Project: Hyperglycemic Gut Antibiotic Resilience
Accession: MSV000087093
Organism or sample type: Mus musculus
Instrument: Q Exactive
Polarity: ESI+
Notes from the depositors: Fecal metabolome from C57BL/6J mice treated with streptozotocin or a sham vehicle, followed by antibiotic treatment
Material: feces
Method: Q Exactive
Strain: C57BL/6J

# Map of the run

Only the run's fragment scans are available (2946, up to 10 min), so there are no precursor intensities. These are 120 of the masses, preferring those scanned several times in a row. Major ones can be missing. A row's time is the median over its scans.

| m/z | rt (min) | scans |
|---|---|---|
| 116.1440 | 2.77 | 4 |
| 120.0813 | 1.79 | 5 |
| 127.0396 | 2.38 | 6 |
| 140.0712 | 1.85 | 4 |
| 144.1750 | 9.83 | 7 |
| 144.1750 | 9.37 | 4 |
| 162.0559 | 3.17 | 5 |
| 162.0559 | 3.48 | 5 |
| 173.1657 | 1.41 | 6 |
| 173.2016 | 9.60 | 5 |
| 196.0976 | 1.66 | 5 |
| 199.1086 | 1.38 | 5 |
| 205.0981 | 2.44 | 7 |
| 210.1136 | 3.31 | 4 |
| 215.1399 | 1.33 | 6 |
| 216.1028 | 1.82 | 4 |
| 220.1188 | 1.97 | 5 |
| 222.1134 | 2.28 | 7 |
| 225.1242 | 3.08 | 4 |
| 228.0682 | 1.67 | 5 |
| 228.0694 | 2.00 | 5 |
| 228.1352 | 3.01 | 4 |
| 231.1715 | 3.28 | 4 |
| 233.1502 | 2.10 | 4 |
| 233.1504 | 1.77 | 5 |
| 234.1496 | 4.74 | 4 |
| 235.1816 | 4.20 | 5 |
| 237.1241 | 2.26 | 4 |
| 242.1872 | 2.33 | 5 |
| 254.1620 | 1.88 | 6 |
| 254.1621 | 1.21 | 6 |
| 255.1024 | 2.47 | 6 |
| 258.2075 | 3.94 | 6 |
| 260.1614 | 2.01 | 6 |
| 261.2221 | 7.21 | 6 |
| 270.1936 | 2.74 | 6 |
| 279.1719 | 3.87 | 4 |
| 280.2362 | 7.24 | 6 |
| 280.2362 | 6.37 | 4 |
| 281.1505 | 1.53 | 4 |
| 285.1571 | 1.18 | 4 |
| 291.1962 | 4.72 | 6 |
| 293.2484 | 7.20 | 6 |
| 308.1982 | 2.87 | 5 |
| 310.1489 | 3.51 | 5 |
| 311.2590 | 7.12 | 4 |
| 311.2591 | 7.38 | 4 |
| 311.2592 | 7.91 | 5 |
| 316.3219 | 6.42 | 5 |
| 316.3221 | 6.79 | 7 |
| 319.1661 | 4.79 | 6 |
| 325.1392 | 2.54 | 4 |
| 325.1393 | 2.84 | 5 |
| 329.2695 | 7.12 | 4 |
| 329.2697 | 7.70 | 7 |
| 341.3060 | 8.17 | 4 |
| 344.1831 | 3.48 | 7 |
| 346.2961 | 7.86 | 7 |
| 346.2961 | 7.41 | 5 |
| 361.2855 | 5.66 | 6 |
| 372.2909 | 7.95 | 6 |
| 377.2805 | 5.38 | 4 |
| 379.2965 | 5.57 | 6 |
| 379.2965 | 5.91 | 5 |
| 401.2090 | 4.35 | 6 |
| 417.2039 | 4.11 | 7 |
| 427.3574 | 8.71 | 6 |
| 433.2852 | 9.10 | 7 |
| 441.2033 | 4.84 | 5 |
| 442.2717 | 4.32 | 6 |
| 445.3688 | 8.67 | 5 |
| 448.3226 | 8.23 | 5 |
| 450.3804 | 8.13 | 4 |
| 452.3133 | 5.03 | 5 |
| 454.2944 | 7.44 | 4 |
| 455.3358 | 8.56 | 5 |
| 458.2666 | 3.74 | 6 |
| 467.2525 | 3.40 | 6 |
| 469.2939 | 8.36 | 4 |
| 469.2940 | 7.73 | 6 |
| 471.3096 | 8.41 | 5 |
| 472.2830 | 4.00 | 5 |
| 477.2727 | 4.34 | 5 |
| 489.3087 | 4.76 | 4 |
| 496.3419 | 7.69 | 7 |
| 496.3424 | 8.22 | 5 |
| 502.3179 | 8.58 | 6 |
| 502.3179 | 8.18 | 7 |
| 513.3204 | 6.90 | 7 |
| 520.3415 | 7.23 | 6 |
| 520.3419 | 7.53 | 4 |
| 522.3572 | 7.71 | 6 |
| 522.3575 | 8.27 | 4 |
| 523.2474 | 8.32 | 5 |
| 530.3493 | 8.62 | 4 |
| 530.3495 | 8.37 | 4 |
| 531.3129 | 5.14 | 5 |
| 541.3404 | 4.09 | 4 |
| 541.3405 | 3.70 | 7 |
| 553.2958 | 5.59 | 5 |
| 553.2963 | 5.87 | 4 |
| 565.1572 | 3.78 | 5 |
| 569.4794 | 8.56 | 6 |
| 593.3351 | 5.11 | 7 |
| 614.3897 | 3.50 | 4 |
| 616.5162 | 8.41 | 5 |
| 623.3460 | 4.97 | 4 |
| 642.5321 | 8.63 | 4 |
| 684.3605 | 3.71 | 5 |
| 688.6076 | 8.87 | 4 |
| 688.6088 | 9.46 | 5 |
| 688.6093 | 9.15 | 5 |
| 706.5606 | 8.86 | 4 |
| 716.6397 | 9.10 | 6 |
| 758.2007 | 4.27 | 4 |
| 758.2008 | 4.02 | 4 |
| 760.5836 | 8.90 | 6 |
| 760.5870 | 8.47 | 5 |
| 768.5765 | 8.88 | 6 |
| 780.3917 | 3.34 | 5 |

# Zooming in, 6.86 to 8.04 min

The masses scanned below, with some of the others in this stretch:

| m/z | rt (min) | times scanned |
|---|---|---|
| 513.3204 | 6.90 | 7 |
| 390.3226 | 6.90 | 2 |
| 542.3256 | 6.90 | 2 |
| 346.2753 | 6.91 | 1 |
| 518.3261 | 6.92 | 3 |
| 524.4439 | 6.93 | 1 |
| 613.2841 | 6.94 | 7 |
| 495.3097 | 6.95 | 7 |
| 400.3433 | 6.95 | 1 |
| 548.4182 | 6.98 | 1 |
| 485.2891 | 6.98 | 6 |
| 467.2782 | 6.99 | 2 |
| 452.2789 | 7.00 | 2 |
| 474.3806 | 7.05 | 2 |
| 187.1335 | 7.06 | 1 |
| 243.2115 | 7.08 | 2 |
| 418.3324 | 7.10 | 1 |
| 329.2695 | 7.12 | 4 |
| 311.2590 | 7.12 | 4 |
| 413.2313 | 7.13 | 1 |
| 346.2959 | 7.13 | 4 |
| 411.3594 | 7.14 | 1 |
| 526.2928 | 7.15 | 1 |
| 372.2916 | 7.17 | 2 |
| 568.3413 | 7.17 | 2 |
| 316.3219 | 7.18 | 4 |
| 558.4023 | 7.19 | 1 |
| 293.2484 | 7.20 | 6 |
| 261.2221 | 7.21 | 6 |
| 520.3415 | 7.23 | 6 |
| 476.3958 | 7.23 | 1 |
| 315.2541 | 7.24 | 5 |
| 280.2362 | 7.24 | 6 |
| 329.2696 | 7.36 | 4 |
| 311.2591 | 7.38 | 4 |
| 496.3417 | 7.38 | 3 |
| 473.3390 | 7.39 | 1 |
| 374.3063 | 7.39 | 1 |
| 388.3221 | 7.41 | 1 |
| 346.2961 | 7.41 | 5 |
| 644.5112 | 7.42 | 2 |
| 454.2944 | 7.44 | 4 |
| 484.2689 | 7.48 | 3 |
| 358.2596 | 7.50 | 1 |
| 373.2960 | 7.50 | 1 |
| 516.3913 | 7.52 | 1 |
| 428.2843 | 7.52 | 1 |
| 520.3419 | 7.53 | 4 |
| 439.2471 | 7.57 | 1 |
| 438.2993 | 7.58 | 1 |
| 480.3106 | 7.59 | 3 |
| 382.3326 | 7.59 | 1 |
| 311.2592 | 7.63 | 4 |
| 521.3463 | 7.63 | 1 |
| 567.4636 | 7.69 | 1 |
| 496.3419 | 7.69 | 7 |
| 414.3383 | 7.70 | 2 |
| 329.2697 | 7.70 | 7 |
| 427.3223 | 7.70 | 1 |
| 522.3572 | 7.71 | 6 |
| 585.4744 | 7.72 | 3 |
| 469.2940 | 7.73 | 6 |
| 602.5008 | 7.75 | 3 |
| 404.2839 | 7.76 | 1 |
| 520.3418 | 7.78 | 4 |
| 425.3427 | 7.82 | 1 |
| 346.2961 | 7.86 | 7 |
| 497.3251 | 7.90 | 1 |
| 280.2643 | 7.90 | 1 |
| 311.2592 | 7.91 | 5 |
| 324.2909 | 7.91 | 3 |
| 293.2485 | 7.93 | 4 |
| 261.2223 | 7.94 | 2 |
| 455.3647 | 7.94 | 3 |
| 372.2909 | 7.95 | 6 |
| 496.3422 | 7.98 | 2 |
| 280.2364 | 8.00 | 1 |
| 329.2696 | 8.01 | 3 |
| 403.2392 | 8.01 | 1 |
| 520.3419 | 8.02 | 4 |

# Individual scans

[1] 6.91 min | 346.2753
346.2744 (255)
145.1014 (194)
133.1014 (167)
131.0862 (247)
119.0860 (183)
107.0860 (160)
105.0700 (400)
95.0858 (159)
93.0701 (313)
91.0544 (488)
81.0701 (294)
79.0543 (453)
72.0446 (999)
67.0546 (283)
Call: Ion formula C22H36NO2+; adduct and structure open. Confidence 1.00.
Peaks: 346.2744 precursor; 145.1014 C11H13+; 133.1014 C10H13+; 131.0862 C10H11+; 119.0860 C9H11+; 107.0860 C8H11+; 105.0700 C8H9+; 95.0858 C7H11+; 93.0701 C7H9+; 91.0544 C7H7+; 81.0701 C6H9+; 79.0543 C6H7+; 72.0446 C3H6NO+; 67.0546 C5H7+

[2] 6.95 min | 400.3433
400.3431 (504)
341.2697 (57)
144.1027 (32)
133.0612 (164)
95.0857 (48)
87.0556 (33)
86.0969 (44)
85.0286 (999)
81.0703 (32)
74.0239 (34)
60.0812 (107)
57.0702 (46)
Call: Fragments are those of a acylcarnitine. Mass fits CAR 16:0, C23H45NO4, as [M+H]+.
Peaks: 400.3431 precursor; 341.2697 C20H37O4+; 95.0857 C7H11+; 86.0969 C5H12N+; 85.0286 C4H5O2+; 60.0812 C3H10N+; 57.0702 C4H9+

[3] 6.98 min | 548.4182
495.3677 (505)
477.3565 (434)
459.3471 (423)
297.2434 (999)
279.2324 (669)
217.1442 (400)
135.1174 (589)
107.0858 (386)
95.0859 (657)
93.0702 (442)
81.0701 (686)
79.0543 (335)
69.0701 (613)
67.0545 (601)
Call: C29H58NO8+; most likely C29H54O8 as [M+NH4]+. No structure assigned. Confidence 0.97.
Peaks: 495.3677 C29H51O6+; 459.3471 C29H47O4+; 297.2434 C18H33O3+; 279.2324 C18H31O2+; 217.1442 C11H21O4+; 135.1174 C10H15+; 107.0858 C8H11+; 95.0859 C7H11+; 93.0702 C7H9+; 81.0701 C6H9+; 79.0543 C6H7+; 69.0701 C5H9+; 67.0545 C5H7+

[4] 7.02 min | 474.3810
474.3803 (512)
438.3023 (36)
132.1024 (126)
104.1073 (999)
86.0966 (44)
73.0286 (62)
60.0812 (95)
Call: Ion formula probably C26H52NO6+. Confidence 0.89.
Peaks: 474.3803 precursor; 132.1024 C6H14NO2+; 104.1073 C5H14NO+; 86.0966 C5H12N+; 73.0286 C3H5O2+; 60.0812 C3H10N+

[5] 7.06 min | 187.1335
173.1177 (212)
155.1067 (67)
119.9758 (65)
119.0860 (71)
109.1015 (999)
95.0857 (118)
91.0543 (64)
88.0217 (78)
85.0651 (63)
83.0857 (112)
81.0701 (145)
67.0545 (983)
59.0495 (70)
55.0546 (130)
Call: C10H19O3+; most likely C10H18O3 as [M+H]+. No structure assigned. Confidence 0.98.
Ranked candidates for C10H18O3 [M+H]+: Methyl 9-oxononanoate, COC(=O)CCCCCCCC=O, p=0.33; none of these, p=0.67
Peaks: 173.1177 C9H17O3+; 155.1067 C9H15O2+; 119.0860 C9H11+; 109.1015 C8H13+; 95.0857 C7H11+; 91.0543 C7H7+; 85.0651 C5H9O+; 83.0857 C6H11+; 81.0701 C6H9+; 67.0545 C5H7+; 59.0495 C3H7O+; 55.0546 C4H7+

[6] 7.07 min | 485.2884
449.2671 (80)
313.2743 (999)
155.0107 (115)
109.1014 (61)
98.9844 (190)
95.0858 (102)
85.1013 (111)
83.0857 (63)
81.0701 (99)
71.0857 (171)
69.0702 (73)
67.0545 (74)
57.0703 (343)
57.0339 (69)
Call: Tentatively the lipid LPG 16:0 (C22H45O9P, [M+H]+). Confidence 0.67.
Peaks: 449.2671 C22H42O7P+; 313.2743 C19H37O3+; 155.0107 C3H8O5P+; 109.1014 C8H13+; 98.9844 H4O4P+; 95.0858 C7H11+; 85.1013 C6H13+; 83.0857 C6H11+; 81.0701 C6H9+; 71.0857 C5H11+; 69.0702 C5H9+; 67.0545 C5H7+; 57.0703 C4H9+; 57.0339 C3H5O+

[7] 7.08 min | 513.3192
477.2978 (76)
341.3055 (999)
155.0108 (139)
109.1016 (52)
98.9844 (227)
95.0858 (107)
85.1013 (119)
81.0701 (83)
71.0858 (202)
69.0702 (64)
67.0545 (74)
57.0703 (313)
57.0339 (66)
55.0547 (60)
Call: Probably LPG 18:0, C24H49O9P, as [M+H]+. Confidence 0.70.
Peaks: 477.2978 C24H46O7P+; 341.3055 C21H41O3+; 155.0108 C3H8O5P+; 109.1016 C8H13+; 98.9844 H4O4P+; 95.0858 C7H11+; 85.1013 C6H13+; 81.0701 C6H9+; 71.0858 C5H11+; 69.0702 C5H9+; 67.0545 C5H7+; 57.0703 C4H9+; 57.0339 C3H5O+; 55.0547 C4H7+

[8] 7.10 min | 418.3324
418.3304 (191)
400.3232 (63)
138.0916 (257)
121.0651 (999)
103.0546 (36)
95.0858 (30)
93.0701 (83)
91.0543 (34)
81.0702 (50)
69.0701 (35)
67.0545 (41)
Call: C26H44NO3+; most likely C26H43NO3 as [M+H]+. No structure assigned. Confidence 0.81.
Peaks: 418.3304 precursor; 400.3232 C26H42NO2+; 138.0916 C8H12NO+; 121.0651 C8H9O+; 93.0701 C7H9+; 81.0702 C6H9+; 67.0545 C5H7+

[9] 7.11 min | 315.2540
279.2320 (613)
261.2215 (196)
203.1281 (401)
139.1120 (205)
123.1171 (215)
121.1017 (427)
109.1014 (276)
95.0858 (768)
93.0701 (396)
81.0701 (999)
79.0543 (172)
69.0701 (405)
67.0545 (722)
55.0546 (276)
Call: Tentatively the lipid FA 18:1;O2 (C18H34O4, [M+H]+). Confidence 0.55.
Peaks: 279.2320 C18H31O2+; 261.2215 C18H29O+; 203.1281 C10H19O4+; 139.1120 C9H15O+; 123.1171 C9H15+; 121.1017 C9H13+; 109.1014 C8H13+; 95.0858 C7H11+; 93.0701 C7H9+; 81.0701 C6H9+; 79.0543 C6H7+; 69.0701 C5H9+; 67.0545 C5H7+; 55.0546 C4H7+

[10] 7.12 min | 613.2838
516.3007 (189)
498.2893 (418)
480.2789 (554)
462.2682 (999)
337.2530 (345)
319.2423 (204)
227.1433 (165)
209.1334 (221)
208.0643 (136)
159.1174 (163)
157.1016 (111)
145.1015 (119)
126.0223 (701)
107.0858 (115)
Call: Ion formula C26H49N2O10S2+; adduct and structure open. Confidence 0.97. Likely class: Steroids and steroid derivatives.
Peaks: 516.3007 C26H46NO7S+; 227.1433 C16H19O+; 209.1334 C16H17+; 208.0643 C7H14NO4S+; 159.1174 C12H15+; 157.1016 C12H13+; 145.1015 C11H13+; 126.0223 C2H8NO3S+; 107.0858 C8H11+

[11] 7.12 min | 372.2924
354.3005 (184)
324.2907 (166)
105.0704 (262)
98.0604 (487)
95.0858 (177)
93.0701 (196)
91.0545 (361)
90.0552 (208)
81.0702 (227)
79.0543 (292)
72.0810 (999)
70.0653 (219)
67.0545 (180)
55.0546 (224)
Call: Ion formula probably C24H38NO2+. Confidence 0.70.
Peaks: 105.0704 C8H9+; 98.0604 C5H8NO+; 95.0858 C7H11+; 93.0701 C7H9+; 91.0545 C7H7+; 90.0552 C3H8NO2+; 81.0702 C6H9+; 79.0543 C6H7+; 72.0810 C4H10N+; 70.0653 C4H8N+; 67.0545 C5H7+; 55.0546 C4H7+

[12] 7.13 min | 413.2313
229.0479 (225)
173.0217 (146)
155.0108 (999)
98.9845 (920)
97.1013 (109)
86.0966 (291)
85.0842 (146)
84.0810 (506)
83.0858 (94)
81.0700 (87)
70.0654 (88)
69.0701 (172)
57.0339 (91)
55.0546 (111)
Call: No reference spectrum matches. Formula: undetermined. Fragments with one fitting formula: 97.1013 C7H13+, 86.0966 C5H12N+, 84.0810 C5H10N+, 83.0858 C6H11+, 81.0700 C6H9+, 70.0654 C4H8N+, 69.0701 C5H9+, 57.0339 C3H5O+, 55.0546 C4H7+. Possible markers: 86.0966 (leucine or isoleucine immonium), 84.0810 (lysine or pipecolate immonium).

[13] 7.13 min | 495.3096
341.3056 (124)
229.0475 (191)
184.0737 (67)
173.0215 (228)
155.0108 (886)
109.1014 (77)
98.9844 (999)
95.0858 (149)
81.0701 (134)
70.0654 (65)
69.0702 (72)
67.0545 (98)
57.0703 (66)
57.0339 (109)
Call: C24H48O8P+; most likely C24H47O8P as [M+H]+. No structure assigned. Confidence 0.98. Likely class: Glycerophospholipids.
Peaks: 341.3056 C21H41O3+; 229.0475 C6H14O7P+; 173.0215 C3H10O6P+; 155.0108 C3H8O5P+; 109.1014 C8H13+; 98.9844 H4O4P+; 95.0858 C7H11+; 81.0701 C6H9+; 69.0702 C5H9+; 67.0545 C5H7+; 57.0703 C4H9+; 57.0339 C3H5O+

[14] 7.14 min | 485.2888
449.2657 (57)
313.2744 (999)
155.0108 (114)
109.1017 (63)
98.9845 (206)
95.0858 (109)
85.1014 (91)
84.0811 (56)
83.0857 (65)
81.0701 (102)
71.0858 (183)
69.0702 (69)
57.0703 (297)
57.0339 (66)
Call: Tentatively the lipid LPG 16:0 (C22H45O9P, [M+H]+). Confidence 0.64.
Peaks: 449.2657 C22H42O7P+; 313.2744 C19H37O3+; 155.0108 C3H8O5P+; 109.1017 C8H13+; 98.9845 H4O4P+; 95.0858 C7H11+; 85.1014 C6H13+; 83.0857 C6H11+; 81.0701 C6H9+; 71.0858 C5H11+; 69.0702 C5H9+; 57.0703 C4H9+; 57.0339 C3H5O+

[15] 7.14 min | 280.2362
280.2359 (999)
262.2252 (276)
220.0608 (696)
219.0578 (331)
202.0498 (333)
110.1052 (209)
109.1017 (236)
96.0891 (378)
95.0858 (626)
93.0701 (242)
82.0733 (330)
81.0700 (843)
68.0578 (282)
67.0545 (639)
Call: Ion formula C18H31O2+; adduct and structure open. Confidence 0.98. Likely class: Fatty Acyls. What was isolated is the M+1 isotope of that ion.

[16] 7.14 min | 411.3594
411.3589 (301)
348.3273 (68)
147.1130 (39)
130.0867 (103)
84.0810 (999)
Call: C24H47N2O3+; most likely C24H46N2O3 as [M+H]+. No structure assigned. Confidence 0.97. Likely class: Carboxylic acids and derivatives.
Peaks: 411.3589 precursor; 348.3273 C23H42NO+; 130.0867 C6H12NO2+; 84.0810 C5H10N+

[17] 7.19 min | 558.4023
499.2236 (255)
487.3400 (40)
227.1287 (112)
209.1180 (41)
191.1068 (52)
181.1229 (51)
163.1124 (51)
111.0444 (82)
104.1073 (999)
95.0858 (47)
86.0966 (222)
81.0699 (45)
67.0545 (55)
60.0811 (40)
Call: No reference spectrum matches. Formula candidates: C30H56NO8+ 0.52. Under C30H56NO8+: assigned product ions: 227.1287 C12H19O4+, 209.1180 C12H17O3+, 191.1068 C12H15O2+, 181.1229 C11H17O2+, 163.1124 C11H15O+, 111.0444 C6H7O2+, 95.0858 C7H11+, 81.0699 C6H9+, 67.0545 C5H7+.

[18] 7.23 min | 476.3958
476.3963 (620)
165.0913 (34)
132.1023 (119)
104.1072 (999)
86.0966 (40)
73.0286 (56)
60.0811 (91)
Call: Formula only (level 4): ion C26H54NO6+; adduct uncertain.
Peaks: 476.3963 precursor; 73.0286 C3H5O2+

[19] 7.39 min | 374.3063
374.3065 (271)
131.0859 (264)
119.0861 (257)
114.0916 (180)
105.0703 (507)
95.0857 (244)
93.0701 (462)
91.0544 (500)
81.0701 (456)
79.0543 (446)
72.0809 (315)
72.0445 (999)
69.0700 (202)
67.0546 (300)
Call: Ion formula probably C24H40NO2+. Confidence 0.74.
Peaks: 374.3065 precursor; 131.0859 C10H11+; 119.0861 C9H11+; 114.0916 C6H12NO+; 105.0703 C8H9+; 95.0857 C7H11+; 93.0701 C7H9+; 91.0544 C7H7+; 81.0701 C6H9+; 79.0543 C6H7+; 72.0809 C4H10N+; 72.0445 C3H6NO+; 69.0700 C5H9+; 67.0546 C5H7+

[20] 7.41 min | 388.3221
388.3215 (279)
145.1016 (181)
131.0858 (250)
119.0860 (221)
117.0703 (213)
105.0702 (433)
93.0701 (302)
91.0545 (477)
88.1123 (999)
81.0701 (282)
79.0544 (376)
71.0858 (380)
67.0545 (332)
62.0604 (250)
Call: Ion formula probably C25H42NO2+. Confidence 0.78.
Peaks: 388.3215 precursor; 145.1016 C11H13+; 131.0858 C10H11+; 119.0860 C9H11+; 117.0703 C9H9+; 105.0702 C8H9+; 93.0701 C7H9+; 91.0545 C7H7+; 88.1123 C5H14N+; 81.0701 C6H9+; 79.0544 C6H7+; 71.0858 C5H11+; 67.0545 C5H7+; 62.0604 C2H8NO+

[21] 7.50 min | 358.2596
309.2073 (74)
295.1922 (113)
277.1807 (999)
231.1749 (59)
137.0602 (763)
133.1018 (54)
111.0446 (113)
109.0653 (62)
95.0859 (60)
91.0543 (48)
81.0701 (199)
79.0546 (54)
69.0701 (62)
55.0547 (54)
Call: C19H36NO5+; most likely C19H32O5 as [M+NH4]+. No structure assigned. Confidence 0.97.
Ranked candidates for C19H32O5 [M+NH4]+: COC(=O)CCCCCCCCCCC1(OC)OC(=O)C(C)=C1C, p=0.26; none of these, p=0.74
Peaks: 309.2073 C18H29O4+; 295.1922 C17H27O4+; 277.1807 C17H25O3+; 231.1749 C16H23O+; 137.0602 C8H9O2+; 133.1018 C10H13+; 111.0446 C6H7O2+; 109.0653 C7H9O+; 95.0859 C7H11+; 91.0543 C7H7+; 81.0701 C6H9+; 79.0546 C6H7+; 69.0701 C5H9+; 55.0547 C4H7+

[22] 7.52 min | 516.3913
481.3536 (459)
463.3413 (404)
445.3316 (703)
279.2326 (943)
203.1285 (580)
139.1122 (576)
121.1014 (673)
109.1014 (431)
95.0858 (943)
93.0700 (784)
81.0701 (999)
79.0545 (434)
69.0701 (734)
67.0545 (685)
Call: C28H54NO7+; most likely C28H50O7 as [M+NH4]+. No structure assigned. Confidence 0.98.
Peaks: 481.3536 C28H49O6+; 463.3413 C28H47O5+; 445.3316 C28H45O4+; 279.2326 C18H31O2+; 203.1285 C10H19O4+; 139.1122 C9H15O+; 121.1014 C9H13+; 109.1014 C8H13+; 95.0858 C7H11+; 93.0700 C7H9+; 81.0701 C6H9+; 79.0545 C6H7+; 69.0701 C5H9+; 67.0545 C5H7+

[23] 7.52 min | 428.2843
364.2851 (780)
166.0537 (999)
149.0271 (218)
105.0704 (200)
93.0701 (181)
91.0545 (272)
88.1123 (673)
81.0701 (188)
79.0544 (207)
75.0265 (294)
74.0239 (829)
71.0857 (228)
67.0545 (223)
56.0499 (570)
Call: Ion formula probably C23H42NO4S+. Confidence 0.69.
Peaks: 364.2851 C22H38NO3+; 166.0537 C5H12NO3S+; 149.0271 C5H9O3S+; 105.0704 C8H9+; 93.0701 C7H9+; 91.0545 C7H7+; 88.1123 C5H14N+; 81.0701 C6H9+; 79.0544 C6H7+; 74.0239 C2H4NO2+; 71.0857 C5H11+; 67.0545 C5H7+; 56.0499 C3H6N+

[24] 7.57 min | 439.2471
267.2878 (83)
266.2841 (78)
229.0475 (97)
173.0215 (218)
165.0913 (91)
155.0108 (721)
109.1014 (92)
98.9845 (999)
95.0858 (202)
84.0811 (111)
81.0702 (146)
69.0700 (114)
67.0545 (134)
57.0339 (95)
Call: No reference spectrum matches. Formula: undetermined. Fragments with one fitting formula: 109.1014 C8H13+, 95.0858 C7H11+, 84.0811 C5H10N+, 81.0702 C6H9+, 69.0700 C5H9+, 67.0545 C5H7+, 57.0339 C3H5O+.

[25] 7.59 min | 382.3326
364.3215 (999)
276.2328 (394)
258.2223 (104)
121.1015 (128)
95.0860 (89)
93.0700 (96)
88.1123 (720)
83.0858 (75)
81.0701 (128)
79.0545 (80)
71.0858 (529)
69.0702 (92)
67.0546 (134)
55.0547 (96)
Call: C23H44NO3+; most likely C23H43NO3 as [M+H]+. No structure assigned. Confidence 0.84.
Peaks: 364.3215 C23H42NO2+; 121.1015 C9H13+; 95.0860 C7H11+; 93.0700 C7H9+; 88.1123 C5H14N+; 83.0858 C6H11+; 81.0701 C6H9+; 79.0545 C6H7+; 71.0858 C5H11+; 69.0702 C5H9+; 67.0546 C5H7+; 55.0547 C4H7+

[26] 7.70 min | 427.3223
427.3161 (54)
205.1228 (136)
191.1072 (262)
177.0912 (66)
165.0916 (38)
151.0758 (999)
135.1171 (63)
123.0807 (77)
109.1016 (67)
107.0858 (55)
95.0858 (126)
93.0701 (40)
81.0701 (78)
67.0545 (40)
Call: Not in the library, but it fragments like a known compound (CC(C)=CCCC(C)=CCCC(C)=CCC=C(C)CCc1cc(O)cc(O)c1O) offset by +28.0313 = +C2H4. (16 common, 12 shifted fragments) So [M+H]+ of C28H42O3. The formula is firmer than the structure.
Peaks: 205.1228 C13H17O2+; 191.1072 C12H15O2+; 177.0912 C11H13O2+; 165.0916 C10H13O2+; 151.0758 C9H11O2+; 135.1171 C10H15+; 109.1016 C8H13+; 107.0858 C8H11+; 95.0858 C7H11+; 93.0701 C7H9+; 81.0701 C6H9+

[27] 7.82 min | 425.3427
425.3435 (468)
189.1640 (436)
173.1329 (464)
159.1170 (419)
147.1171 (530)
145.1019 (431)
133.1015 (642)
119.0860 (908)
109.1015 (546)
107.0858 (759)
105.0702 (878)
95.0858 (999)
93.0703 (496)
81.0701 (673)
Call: The ion is best explained as C29H45O2+.
Peaks: 425.3435 precursor; 189.1640 C14H21+; 173.1329 C13H17+; 159.1170 C12H15+; 147.1171 C11H15+; 145.1019 C11H13+; 133.1015 C10H13+; 119.0860 C9H11+; 109.1015 C8H13+; 107.0858 C8H11+; 105.0702 C8H9+; 95.0858 C7H11+; 93.0703 C7H9+; 81.0701 C6H9+

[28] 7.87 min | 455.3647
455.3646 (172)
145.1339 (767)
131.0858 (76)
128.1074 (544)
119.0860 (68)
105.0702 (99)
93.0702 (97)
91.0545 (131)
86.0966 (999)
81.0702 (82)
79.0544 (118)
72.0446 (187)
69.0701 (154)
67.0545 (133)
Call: Level 3: related to *NCCCCC with * = one 22:6 acyl chain, with +C2H3NO (+57.0215 Da). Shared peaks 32, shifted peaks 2. Formula C29H46N2O2, [M+H]+. The link is tentative.
Peaks: 455.3646 precursor; 145.1339 C7H17N2O+; 131.0858 C10H11+; 128.1074 C7H14NO+; 119.0860 C9H11+; 105.0702 C8H9+; 93.0702 C7H9+; 91.0545 C7H7+; 86.0966 C5H12N+; 81.0702 C6H9+; 79.0544 C6H7+; 69.0701 C5H9+; 67.0545 C5H7+

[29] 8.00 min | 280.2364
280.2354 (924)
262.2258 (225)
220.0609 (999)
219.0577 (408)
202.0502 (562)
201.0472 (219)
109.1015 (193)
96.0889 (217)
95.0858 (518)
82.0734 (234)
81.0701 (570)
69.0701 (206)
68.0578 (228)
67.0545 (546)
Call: Ion formula probably C18H31O2+. What was isolated is the M+1 isotope of that ion.

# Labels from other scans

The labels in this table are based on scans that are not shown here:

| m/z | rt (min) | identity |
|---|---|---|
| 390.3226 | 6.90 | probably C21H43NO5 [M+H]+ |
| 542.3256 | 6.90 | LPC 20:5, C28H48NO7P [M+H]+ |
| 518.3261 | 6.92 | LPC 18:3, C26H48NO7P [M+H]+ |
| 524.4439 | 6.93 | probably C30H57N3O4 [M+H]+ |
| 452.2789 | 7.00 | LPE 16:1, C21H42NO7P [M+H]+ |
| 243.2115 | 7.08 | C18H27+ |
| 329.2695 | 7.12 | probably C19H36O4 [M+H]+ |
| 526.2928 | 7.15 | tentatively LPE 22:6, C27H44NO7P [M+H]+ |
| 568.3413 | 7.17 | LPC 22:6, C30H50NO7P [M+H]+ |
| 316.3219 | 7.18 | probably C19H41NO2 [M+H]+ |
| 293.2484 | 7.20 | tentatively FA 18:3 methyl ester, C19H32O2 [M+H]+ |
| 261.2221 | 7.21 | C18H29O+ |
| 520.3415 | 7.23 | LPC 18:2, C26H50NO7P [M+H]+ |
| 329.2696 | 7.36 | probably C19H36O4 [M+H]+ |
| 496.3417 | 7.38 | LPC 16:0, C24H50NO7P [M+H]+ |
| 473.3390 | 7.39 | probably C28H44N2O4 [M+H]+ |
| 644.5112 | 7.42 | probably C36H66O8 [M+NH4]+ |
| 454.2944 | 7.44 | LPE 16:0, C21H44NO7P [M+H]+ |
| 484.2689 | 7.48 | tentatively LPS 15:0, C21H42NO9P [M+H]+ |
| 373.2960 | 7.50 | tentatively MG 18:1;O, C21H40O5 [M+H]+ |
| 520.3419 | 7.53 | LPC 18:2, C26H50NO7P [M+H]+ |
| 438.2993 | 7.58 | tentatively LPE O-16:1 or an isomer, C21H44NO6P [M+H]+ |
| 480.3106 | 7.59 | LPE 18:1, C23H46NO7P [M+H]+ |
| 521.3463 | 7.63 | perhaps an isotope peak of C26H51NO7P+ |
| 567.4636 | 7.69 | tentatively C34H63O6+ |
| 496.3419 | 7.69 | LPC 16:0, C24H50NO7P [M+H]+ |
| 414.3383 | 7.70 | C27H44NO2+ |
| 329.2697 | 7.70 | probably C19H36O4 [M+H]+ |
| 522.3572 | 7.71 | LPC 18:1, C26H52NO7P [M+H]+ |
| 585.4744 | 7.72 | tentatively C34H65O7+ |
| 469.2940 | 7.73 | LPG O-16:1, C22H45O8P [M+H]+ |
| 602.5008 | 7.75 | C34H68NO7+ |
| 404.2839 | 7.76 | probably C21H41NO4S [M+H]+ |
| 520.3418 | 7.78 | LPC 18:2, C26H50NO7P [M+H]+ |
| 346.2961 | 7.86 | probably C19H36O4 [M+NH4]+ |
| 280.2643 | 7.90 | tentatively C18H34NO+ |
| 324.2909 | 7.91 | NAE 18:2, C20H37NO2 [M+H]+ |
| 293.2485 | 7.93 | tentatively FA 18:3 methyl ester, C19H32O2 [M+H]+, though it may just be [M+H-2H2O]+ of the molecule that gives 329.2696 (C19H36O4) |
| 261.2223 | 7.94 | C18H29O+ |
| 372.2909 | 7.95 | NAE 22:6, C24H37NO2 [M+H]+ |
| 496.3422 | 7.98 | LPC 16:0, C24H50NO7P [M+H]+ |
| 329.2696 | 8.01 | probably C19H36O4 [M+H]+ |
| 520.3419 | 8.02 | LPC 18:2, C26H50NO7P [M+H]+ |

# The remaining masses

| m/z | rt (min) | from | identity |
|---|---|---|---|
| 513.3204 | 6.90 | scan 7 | likely LPG 18:0, C24H49O9P [M+H]+ |
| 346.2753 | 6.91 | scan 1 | C22H36NO2+ |
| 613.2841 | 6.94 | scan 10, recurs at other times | C26H49N2O10S2+ (perhaps background, or a peak's tail) |
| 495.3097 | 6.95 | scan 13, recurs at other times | probably C24H47O8P [M+H]+ (perhaps background, or a peak's tail) |
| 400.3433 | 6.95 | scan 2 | CAR 16:0, C23H45NO4 [M+H]+ |
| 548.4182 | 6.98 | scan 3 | probably C29H54O8 [M+NH4]+ |
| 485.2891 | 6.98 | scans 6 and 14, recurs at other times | tentatively LPG 16:0, C22H45O9P [M+H]+ (perhaps background, or a peak's tail) |
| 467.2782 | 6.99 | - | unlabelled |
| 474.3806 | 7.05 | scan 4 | tentatively C26H52NO6+ |
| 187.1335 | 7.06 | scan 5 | probably C10H18O3 [M+H]+ |
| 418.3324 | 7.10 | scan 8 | probably C26H43NO3 [M+H]+ |
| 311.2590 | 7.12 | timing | probably [M+H-H2O]+ of the molecule that gives 329.2695 (C19H36O4) |
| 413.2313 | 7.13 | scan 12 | unlabelled |
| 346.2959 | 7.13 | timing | probably [M+NH4]+ of the molecule that gives 329.2695 (C19H36O4) |
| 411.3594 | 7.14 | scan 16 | probably C24H46N2O3 [M+H]+ |
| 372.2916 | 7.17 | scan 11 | tentatively C24H38NO2+ |
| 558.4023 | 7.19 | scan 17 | unlabelled |
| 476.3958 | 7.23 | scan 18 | C26H54NO6+ |
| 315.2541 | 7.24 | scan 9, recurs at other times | tentatively FA 18:1;O2, C18H34O4 [M+H]+ (perhaps background, or a peak's tail) |
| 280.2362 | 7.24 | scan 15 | perhaps an isotope peak of C18H31O2+ |
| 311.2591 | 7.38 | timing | probably [M+H-H2O]+ of the molecule that gives 329.2696 (C19H36O4) |
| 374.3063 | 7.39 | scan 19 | tentatively C24H40NO2+ |
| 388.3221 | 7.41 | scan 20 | tentatively C25H42NO2+ |
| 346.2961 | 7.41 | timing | probably [M+NH4]+ of the molecule that gives 329.2696 (C19H36O4) |
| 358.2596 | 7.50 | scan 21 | probably C19H32O5 [M+NH4]+ |
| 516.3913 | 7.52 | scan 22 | probably C28H50O7 [M+NH4]+ |
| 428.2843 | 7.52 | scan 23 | tentatively C23H42NO4S+ |
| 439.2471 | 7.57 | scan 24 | unlabelled |
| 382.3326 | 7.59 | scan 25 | probably C23H43NO3 [M+H]+ |
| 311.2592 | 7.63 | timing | probably [M+H-H2O]+ of the molecule that gives 329.2697 (C19H36O4) |
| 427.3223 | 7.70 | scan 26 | probably C28H42O3 [M+H]+ |
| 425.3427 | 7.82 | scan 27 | C29H45O2+ |
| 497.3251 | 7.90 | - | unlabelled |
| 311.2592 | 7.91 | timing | probably [M+H-H2O]+ of the molecule that gives 346.2961 (C19H36O4) |
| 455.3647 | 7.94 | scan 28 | probably C29H46N2O2 [M+H]+ |
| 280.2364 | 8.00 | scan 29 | perhaps an isotope peak of C18H31O2+ |
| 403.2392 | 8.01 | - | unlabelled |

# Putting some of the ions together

- At 7.12 min, 3 masses probably come from one molecule, C19H36O4: 329.2695 [M+H]+, 346.2959 [M+NH4]+ and 311.2590 [M+H-H2O]+.
- At 7.36 min, 3 masses probably come from one molecule, C19H36O4: 329.2696 [M+H]+, 346.2961 [M+NH4]+ and 311.2591 [M+H-H2O]+.
- At 7.70 min, 2 masses probably come from one molecule, C19H36O4: 329.2697 [M+H]+ and 311.2592 [M+H-H2O]+.
- At 7.86 min, 2 masses probably come from one molecule, C19H36O4: 346.2961 [M+NH4]+ and 311.2592 [M+H-H2O]+.